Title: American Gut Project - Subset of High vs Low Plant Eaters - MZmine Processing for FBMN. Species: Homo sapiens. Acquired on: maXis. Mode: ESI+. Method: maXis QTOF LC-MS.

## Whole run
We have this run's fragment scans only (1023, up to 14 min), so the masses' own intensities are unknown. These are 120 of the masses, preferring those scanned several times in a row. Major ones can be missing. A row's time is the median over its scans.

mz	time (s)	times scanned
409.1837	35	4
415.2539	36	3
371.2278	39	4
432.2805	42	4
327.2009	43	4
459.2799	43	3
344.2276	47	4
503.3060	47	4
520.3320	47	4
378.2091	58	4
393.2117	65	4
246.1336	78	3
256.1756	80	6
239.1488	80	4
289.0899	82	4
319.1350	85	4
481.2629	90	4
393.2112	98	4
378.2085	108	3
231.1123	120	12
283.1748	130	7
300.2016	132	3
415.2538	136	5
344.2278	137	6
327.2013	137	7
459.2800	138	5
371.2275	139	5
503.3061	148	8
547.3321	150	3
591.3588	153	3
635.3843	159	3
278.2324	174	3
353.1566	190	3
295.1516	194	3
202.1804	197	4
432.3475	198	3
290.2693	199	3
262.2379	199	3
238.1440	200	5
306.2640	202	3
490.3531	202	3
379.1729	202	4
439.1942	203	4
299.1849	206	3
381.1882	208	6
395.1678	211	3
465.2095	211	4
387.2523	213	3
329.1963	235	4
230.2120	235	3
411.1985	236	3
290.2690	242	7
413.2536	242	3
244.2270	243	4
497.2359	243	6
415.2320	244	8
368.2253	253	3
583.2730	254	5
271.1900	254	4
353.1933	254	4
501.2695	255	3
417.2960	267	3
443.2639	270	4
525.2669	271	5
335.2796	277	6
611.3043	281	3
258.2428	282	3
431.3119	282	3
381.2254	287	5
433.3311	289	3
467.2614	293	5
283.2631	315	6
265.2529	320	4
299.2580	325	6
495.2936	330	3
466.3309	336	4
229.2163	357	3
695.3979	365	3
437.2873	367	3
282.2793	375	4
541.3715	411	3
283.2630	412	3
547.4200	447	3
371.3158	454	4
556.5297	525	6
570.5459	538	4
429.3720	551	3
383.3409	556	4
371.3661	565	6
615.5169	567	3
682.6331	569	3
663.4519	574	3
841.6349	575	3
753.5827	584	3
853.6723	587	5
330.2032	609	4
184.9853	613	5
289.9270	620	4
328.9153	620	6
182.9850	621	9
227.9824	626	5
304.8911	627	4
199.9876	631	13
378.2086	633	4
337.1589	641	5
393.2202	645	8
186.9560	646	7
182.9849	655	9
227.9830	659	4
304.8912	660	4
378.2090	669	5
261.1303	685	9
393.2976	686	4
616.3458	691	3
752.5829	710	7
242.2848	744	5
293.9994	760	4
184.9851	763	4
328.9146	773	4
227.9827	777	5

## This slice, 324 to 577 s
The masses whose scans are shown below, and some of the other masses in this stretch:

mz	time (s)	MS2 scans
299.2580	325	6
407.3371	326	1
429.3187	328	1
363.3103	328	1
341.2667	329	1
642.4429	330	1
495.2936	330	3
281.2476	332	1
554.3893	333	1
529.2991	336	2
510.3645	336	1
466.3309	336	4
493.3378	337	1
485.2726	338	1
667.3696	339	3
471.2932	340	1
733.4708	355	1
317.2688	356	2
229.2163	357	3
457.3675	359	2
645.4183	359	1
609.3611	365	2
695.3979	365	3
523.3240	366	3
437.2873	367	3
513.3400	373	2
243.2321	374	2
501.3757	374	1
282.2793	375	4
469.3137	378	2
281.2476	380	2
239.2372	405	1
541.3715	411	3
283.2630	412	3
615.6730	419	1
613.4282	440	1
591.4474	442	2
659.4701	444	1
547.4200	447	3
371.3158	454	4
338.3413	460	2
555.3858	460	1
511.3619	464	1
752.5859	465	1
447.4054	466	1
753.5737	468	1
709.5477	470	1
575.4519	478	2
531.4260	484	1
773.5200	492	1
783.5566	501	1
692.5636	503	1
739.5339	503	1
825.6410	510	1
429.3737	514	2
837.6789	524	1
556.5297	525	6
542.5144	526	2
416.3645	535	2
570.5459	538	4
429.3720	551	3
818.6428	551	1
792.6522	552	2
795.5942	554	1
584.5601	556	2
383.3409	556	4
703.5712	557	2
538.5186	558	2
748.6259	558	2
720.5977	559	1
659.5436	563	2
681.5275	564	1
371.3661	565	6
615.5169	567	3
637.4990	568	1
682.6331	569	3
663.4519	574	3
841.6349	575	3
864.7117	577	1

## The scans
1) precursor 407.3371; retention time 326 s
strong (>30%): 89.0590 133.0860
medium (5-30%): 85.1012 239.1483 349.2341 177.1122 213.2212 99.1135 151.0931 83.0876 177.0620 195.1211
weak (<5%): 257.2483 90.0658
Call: [M+H]+ of C22H46O6; a weak lead is Laureth-5, CCCCCCCCCCCCOCCOCCOCCOCCOCCO or something close to it. Likely class: Organooxygen compounds.
Assigned peaks:
  239.1483 C10H23O6+ (C12H24 lost)
  213.2212 C14H29O+ (C8H18O5 lost)
  195.1211 C8H19O5+
  85.1012 C6H13+

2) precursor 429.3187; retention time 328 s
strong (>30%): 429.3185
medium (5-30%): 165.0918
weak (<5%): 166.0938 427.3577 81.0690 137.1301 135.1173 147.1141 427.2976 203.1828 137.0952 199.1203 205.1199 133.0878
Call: Appears at about the same time as scan 1, and together they fit one molecule, C22H46O6, as [M+H]+ there and [M+Na]+ here. That would make the ion C22H46NaO6+.

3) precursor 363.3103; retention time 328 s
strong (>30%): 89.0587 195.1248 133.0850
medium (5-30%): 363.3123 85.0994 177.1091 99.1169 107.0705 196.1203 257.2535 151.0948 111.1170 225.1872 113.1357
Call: Fragments with one fitting formula: 133.0850 C6H13O3+, 89.0587 C4H9O2+.

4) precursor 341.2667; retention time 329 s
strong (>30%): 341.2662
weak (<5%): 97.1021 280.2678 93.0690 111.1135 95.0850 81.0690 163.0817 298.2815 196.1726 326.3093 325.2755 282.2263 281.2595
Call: Fragments with one fitting formula: 95.0850 C7H11+, 93.0690 C7H9+, 81.0690 C6H9+.

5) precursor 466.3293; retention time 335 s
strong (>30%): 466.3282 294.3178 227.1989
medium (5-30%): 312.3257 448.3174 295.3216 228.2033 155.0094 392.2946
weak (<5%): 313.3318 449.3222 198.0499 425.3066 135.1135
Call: Composition C23H49NO6P+; not identified further.

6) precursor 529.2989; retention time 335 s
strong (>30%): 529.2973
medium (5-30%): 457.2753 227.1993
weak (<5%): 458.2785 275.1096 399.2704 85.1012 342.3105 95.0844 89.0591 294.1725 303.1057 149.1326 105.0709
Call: Fragments with one fitting formula: 89.0591 C4H9O2+, 85.1012 C6H13+.

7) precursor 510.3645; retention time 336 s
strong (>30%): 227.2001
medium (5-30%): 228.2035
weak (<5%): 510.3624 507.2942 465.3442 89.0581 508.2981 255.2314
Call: C25H52NO9+; most likely C25H48O9 as [M+NH4]+. No structure assigned.
Chance of each structure for C25H48O9 [M+NH4]+:
  CCCCCCCCCCCC(=O)OCCOCCOCCOCCOCCOCCC(=O)O 0.47
  CCCCCCCCCCCC(=O)OCCOCCOCCOCCOCCOCC(=O)OC 0.17
  none of these 0.36
Assigned peaks:
  510.3624 precursor
  227.2001 C14H27O2+

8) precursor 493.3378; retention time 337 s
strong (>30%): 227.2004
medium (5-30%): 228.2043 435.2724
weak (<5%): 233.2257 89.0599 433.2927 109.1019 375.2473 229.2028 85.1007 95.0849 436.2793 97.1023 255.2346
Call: Appears at about the same time as scan 7, and the two masses fit one molecule, C25H48O9, as [M+NH4]+ there and [M+H]+ here. The ion is then C25H49O9+.

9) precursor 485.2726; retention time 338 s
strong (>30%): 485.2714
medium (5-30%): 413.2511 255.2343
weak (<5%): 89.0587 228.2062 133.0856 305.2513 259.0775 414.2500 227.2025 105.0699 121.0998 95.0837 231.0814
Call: Fragments with one fitting formula: 133.0856 C6H13O3+, 105.0699 C8H9+, 89.0587 C4H9O2+.

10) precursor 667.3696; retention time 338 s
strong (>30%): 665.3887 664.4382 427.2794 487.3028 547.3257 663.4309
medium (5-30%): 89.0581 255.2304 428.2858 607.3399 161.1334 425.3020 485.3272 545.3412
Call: No confident match or formula.

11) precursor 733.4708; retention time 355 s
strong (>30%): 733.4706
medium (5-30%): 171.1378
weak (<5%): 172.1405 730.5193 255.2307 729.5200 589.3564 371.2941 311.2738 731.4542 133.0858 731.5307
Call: C36H70NaO13+; most likely C36H70O13 as [M+Na]+. No structure assigned.

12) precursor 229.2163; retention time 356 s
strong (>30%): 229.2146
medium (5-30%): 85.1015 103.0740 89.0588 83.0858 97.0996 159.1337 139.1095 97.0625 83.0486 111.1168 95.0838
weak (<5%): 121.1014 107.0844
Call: Composition C14H29O2+; not identified further. This scan alone may not settle the call.
Assigned peaks:
  229.2146 precursor
  121.1014 C9H13+
  111.1168 C8H15+ (C6H14O2 lost)
  107.0844 C8H11+
  103.0740 C5H11O2+ (C9H18 lost)
  85.1015 C6H13+ (C8H16O2 lost)
  83.0858 C6H11+ (C8H18O2 lost)
  83.0486 C5H7O+

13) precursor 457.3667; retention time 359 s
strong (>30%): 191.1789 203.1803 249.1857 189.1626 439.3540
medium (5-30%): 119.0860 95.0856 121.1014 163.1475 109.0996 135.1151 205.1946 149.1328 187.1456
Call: Likely Oleanolic acid, CC1(C)CCC2(C(=O)O)CCC3(C)C(=CCC4C5(C)CCC(O)C(C)(C)C5CCC43C)C2C1 or a close isomer (C30H48O3, [M+H]+). This scan alone may not settle the call.
Chance of each structure for C30H48O3 [M+H]+:
  Oleanolic acid, CC1(C)CCC2(C(=O)O)CCC3(C)C(=CCC4C5(C)CCC(O)C(C)(C)C5CCC43C)C2C1 0.18
  Katonic acid, CC1(C(=O)O)CCC2(C)CCC3(C)C(=CCC4C5(C)CCC(O)C(C)(C)C5CCC43C)C2C1 0.09
  Maprounic acid b805169k075, CC1CCC2(C)CCC3(C)C(=CCC4C5(C)CCC(O)C(C)(C)C5CCC43C)C2C1C(=O)O 0.09
  Ursolic acid (Malol), CC1CC(C(=O)O)C2CCC3(C)C(=CCC4C5(C)CCC(O)C(C)(C)C5CCC43C)C2C1C 0.08
  Dulcioic acid, CC1C(C(=O)O)CCC2(C)CCC3(C)C(=CCC4C5(C)CCC(O)C(C)(C)C5CCC43C)C12 0.08
  none of these 0.48
Assigned peaks:
  439.3540 C30H47O2+ (H2O lost)
  205.1946 C15H25+
  191.1789 C14H23+
  189.1626 C14H21+
  163.1475 C12H19+
  121.1014 C9H13+
  95.0856 C7H11+

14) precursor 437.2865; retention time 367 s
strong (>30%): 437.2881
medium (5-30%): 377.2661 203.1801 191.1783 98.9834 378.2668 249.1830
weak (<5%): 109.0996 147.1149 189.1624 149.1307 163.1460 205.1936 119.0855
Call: Not annotated.

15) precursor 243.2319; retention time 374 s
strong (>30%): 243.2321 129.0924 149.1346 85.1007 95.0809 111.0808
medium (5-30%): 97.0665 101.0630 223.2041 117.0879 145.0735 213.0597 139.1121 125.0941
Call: Fragments with one fitting formula: 85.1007 C6H13+.

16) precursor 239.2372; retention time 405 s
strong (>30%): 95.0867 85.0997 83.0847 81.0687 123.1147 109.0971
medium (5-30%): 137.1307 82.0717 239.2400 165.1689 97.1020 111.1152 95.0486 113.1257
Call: Fragments with one fitting formula: 83.0847 C6H11+.

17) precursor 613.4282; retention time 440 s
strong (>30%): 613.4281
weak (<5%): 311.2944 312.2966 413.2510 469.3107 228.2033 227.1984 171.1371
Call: Best ion formula, uncertain: C32H62NaO9+. This ion alone may not settle the call.

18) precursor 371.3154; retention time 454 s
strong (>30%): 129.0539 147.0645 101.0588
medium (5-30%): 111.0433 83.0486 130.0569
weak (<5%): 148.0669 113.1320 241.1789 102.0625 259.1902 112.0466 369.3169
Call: C22H42O4, [M+H]+: Di(2-ethylhexyl) adipate or an isomer (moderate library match). CCCCC(CC)COC(=O)CCCCC(=O)OCC(CC)CCCC. (Lipids and lipid-like molecules > Fatty Acyls).
Assigned peaks:
  241.1789 C14H25O3+ (C8H18O lost)
  147.0645 C6H11O4+
  129.0539 C6H9O3+
  111.0433 C6H7O2+
  101.0588 C5H9O2+
  83.0486 C5H7O+

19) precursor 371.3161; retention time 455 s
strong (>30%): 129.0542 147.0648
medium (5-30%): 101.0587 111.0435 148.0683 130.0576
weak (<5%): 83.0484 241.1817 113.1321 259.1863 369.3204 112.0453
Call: [M+H]+ of Di(2-ethylhexyl) adipate (C22H42O4); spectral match. C(CCC)C(CC)COC(=O)CCCCC(=O)OCC(CC)CCCC. Compound class: Lipids and lipid-like molecules > Fatty Acyls.
Assigned peaks:
  147.0648 C6H11O4+
  129.0542 C6H9O3+
  111.0435 C6H7O2+
  101.0587 C5H9O2+

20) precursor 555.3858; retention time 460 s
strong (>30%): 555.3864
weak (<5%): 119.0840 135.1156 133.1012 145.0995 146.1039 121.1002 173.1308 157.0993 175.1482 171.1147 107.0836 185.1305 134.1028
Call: Fragments with one fitting formula: 135.1156 C10H15+, 121.1002 C9H13+.

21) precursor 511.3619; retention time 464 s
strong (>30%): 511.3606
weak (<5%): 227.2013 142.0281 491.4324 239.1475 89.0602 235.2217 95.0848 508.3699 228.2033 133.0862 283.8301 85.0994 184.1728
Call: Fragments with one fitting formula: 95.0848 C7H11+.

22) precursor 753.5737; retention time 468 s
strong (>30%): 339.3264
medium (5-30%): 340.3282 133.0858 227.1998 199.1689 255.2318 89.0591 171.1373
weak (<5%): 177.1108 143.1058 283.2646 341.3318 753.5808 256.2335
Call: Fragments with one fitting formula: 171.1373 C10H19O2+, 133.0858 C6H13O3+, 89.0591 C4H9O2+.

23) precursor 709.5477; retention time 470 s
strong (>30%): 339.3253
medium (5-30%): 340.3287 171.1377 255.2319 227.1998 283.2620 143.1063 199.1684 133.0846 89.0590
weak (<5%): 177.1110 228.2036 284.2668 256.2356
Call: Fragments with one fitting formula: 171.1377 C10H19O2+, 143.1063 C8H15O2+, 89.0590 C4H9O2+.

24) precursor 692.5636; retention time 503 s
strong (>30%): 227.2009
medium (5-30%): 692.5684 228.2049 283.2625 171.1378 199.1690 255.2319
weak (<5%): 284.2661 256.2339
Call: Best ion formula, uncertain: C38H78NO9+. This scan alone may not settle the call.

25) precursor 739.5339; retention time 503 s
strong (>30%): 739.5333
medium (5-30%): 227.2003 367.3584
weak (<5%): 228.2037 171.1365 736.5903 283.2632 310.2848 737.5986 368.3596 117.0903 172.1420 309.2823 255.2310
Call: Fragments with one fitting formula: 117.0903 C6H13O2+.

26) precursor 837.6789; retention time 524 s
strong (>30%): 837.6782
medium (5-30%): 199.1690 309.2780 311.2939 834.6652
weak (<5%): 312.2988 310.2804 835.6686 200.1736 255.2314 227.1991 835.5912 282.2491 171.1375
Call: Fragments with one fitting formula: 171.1375 C10H19O2+.

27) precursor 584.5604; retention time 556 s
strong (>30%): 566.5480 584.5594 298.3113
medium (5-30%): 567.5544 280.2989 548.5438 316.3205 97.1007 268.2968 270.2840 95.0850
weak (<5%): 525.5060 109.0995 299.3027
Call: C36H74NO4+; most likely C36H73NO4 as [M+H]+. No structure assigned. Likely class: Sphingolipids.
Assigned peaks:
  584.5594 precursor
  566.5480 C36H72NO3+ (H2O lost)
  280.2989 C19H38N+
  97.1007 C7H13+
  95.0850 C7H11+

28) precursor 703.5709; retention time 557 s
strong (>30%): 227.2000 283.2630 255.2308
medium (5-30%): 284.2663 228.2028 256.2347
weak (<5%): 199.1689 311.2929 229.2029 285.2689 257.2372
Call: Likely CCCCCCCCCCCCCCCC(=O)OCCOCCOCCOCCOCCOCCOC(=O)CCCCCCCCCCC or a close isomer (C40H78O9, [M+H]+).
Assigned peaks:
  255.2308 C16H31O2+
  227.2000 C14H27O2+

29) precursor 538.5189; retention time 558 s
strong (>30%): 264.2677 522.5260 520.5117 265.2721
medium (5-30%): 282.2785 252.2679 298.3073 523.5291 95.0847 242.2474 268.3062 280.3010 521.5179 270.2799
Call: [M+H]+ of Cer 18:1;O2/16:0, C34H67NO3 (rule-based lipid annotation). Double-bond positions are not determined.
Assigned peaks:
  282.2785 C18H36NO+
  264.2677 C18H34N+
  252.2679 C17H34N+
  242.2474 C15H32NO+
  95.0847 C7H11+

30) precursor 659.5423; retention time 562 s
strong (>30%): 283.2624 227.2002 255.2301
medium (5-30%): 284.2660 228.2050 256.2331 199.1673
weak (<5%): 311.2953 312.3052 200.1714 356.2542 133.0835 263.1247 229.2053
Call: Likely CCCCCCCCCCCCCCCC(=O)OCCOCCOCCOCCOCCOC(=O)CCCCCCCCCCC or a close isomer (C38H74O8, [M+H]+).
Assigned peaks:
  283.2624 C18H35O2+
  255.2301 C16H31O2+
  227.2002 C14H27O2+
  199.1673 C12H23O2+

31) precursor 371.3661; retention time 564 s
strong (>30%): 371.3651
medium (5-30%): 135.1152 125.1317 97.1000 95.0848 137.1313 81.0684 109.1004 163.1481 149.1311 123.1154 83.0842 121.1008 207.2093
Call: Composition C27H47+; not identified further.
Assigned peaks:
  371.3651 precursor
  207.2093 C15H27+ (C12H20 lost)
  163.1481 C12H19+
  149.1311 C11H17+
  137.1313 C10H17+
  135.1152 C10H15+
  125.1317 C9H17+
  123.1154 C9H15+
  121.1008 C9H13+
  109.1004 C8H13+
  97.1000 C7H13+
  95.0848 C7H11+
  83.0842 C6H11+

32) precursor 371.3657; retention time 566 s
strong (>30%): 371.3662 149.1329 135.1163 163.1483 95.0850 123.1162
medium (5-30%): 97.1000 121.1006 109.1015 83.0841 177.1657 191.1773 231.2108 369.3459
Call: Composition C27H47+; not identified further. This scan alone may not settle the call.

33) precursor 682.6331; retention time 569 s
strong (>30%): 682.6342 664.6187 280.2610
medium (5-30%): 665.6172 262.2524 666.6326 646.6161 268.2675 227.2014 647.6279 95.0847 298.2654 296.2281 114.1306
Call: C42H84NO5+; most likely C42H83NO5 as [M+H]+. No structure assigned.

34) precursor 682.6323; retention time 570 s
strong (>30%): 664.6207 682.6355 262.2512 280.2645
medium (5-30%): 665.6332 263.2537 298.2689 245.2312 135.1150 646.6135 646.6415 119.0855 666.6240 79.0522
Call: Neutral losses: H2O to 664.6207.

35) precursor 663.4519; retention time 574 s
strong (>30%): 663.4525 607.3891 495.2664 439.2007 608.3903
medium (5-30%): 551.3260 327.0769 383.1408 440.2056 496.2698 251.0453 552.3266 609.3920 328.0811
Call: [M+H]+ of Tris(2,4-di-tert-butylphenyl)phosphate (C42H63O4P); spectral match. CC(C)(C)c1ccc(OP(=O)(Oc2ccc(C(C)(C)C)cc2C(C)(C)C)Oc2ccc(C(C)(C)C)cc2C(C)(C)C)c(C(C)(C)C)c1 Isomers are not excluded.
Assigned peaks:
  663.4525 precursor
  607.3891 C38H56O4P+ (C4H8 lost)
  551.3260 C34H48O4P+ (C8H16 lost)
  439.2007 C26H32O4P+
  327.0769 C18H16O4P+

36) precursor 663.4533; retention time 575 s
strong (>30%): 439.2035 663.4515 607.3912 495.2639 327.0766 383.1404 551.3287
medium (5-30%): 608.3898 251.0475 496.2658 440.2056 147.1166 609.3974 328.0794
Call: Likely Tris(2,4-di-tert-butylphenyl)phosphate, CC(C)(C)c1ccc(OP(=O)(Oc2ccc(C(C)(C)C)cc2C(C)(C)C)Oc2ccc(C(C)(C)C)cc2C(C)(C)C)c(C(C)(C)C)c1 (C42H63O4P, [M+H]+).

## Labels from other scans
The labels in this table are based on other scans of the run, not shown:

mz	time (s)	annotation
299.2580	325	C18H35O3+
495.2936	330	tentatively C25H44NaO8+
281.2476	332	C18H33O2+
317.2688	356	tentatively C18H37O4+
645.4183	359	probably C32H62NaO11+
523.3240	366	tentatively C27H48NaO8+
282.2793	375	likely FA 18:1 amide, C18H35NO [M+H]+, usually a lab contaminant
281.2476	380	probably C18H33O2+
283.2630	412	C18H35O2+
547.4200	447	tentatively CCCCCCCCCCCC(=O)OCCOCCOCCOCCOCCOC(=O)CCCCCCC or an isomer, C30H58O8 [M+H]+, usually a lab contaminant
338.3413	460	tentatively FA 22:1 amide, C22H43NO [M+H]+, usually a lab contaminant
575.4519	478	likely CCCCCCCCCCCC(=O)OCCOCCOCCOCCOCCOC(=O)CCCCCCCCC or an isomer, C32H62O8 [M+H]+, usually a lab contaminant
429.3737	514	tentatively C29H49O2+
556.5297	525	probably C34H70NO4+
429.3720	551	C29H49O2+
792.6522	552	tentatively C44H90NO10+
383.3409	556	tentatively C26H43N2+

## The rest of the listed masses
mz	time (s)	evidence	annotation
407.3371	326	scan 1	tentatively Laureth-5 or an isomer, C22H46O6 [M+H]+, usually a lab contaminant
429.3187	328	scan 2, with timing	probably [M+Na]+ of the molecule that gives 407.3371 (tentatively Laureth-5 or an isomer), usually a lab contaminant
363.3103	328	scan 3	unknown
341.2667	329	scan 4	unknown
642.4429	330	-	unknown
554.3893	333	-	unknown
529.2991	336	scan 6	unknown
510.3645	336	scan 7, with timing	probably [M+NH4]+ of the molecule that gives 493.3378 (C25H48O9)
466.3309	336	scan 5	probably C23H49NO6P+
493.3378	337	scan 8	probably C25H48O9 [M+H]+
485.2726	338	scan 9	unknown
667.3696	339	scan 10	unknown
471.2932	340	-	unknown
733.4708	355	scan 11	probably C36H70O13 [M+Na]+
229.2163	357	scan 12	probably C14H29O2+
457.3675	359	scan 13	likely Oleanolic acid or an isomer, C30H48O3 [M+H]+
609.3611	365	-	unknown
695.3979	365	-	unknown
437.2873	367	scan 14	unknown
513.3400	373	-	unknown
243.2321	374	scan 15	unknown
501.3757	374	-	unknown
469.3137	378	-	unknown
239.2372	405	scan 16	unknown
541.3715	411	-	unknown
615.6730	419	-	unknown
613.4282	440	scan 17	tentatively C32H62NaO9+
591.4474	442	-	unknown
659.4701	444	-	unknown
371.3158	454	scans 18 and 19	putatively Di(2-ethylhexyl) adipate, C22H42O4 [M+H]+, usually a lab contaminant
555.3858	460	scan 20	unknown
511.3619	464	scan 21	unknown
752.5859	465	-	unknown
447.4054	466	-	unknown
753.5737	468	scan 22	unknown
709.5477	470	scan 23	unknown
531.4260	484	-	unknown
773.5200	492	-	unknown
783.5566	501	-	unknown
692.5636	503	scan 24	tentatively C38H78NO9+
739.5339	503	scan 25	unknown
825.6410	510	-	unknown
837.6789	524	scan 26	unknown
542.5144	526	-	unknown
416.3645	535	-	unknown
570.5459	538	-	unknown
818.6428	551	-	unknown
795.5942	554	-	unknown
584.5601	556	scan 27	probably C36H73NO4 [M+H]+
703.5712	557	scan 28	likely CCCCCCCCCCCCCCCC(=O)OCCOCCOCCOCCOCCOCCOC(=O)CCCCCCCCCCC or an isomer, C40H78O9 [M+H]+, usually a lab contaminant
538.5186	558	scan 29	Cer 18:1;O2/16:0, C34H67NO3 [M+H]+
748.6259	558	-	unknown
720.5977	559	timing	probably [M+NH4]+ of the molecule that gives 703.5712 (C40H78O9), usually a lab contaminant
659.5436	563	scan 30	likely CCCCCCCCCCCCCCCC(=O)OCCOCCOCCOCCOCCOC(=O)CCCCCCCCCCC or an isomer, C38H74O8 [M+H]+, usually a lab contaminant
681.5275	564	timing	probably [M+Na]+ of the molecule that gives 659.5436 (C38H74O8), usually a lab contaminant
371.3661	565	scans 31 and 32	C27H47+
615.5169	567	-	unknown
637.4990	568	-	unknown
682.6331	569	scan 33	probably C42H83NO5 [M+H]+
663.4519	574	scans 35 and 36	putatively Tris(2,4-di-tert-butylphenyl)phosphate, C42H63O4P [M+H]+, usually a lab contaminant
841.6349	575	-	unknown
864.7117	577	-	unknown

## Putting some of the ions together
- At 326 s, 2 masses probably come from one molecule, tentatively Laureth-5 or an isomer (C22H46O6), usually a lab contaminant: 407.3371 [M+H]+ and 429.3187 [M+Na]+.
- At 337 s, 2 masses probably come from one molecule, C25H48O9: 493.3378 [M+H]+ and 510.3645 [M+NH4]+.
- At 557 s, 2 masses probably come from one molecule, likely CCCCCCCCCCCCCCCC(=O)OCCOCCOCCOCCOCCOCCOC(=O)CCCCCCCCCCC or an isomer (C40H78O9), usually a lab contaminant: 703.5712 [M+H]+ and 720.5977 [M+NH4]+.
- At 563 s, 2 masses probably come from one molecule, likely CCCCCCCCCCCCCCCC(=O)OCCOCCOCCOCCOCCOC(=O)CCCCCCCCCCC or an isomer (C38H74O8), usually a lab contaminant: 659.5436 [M+H]+ and 681.5275 [M+Na]+.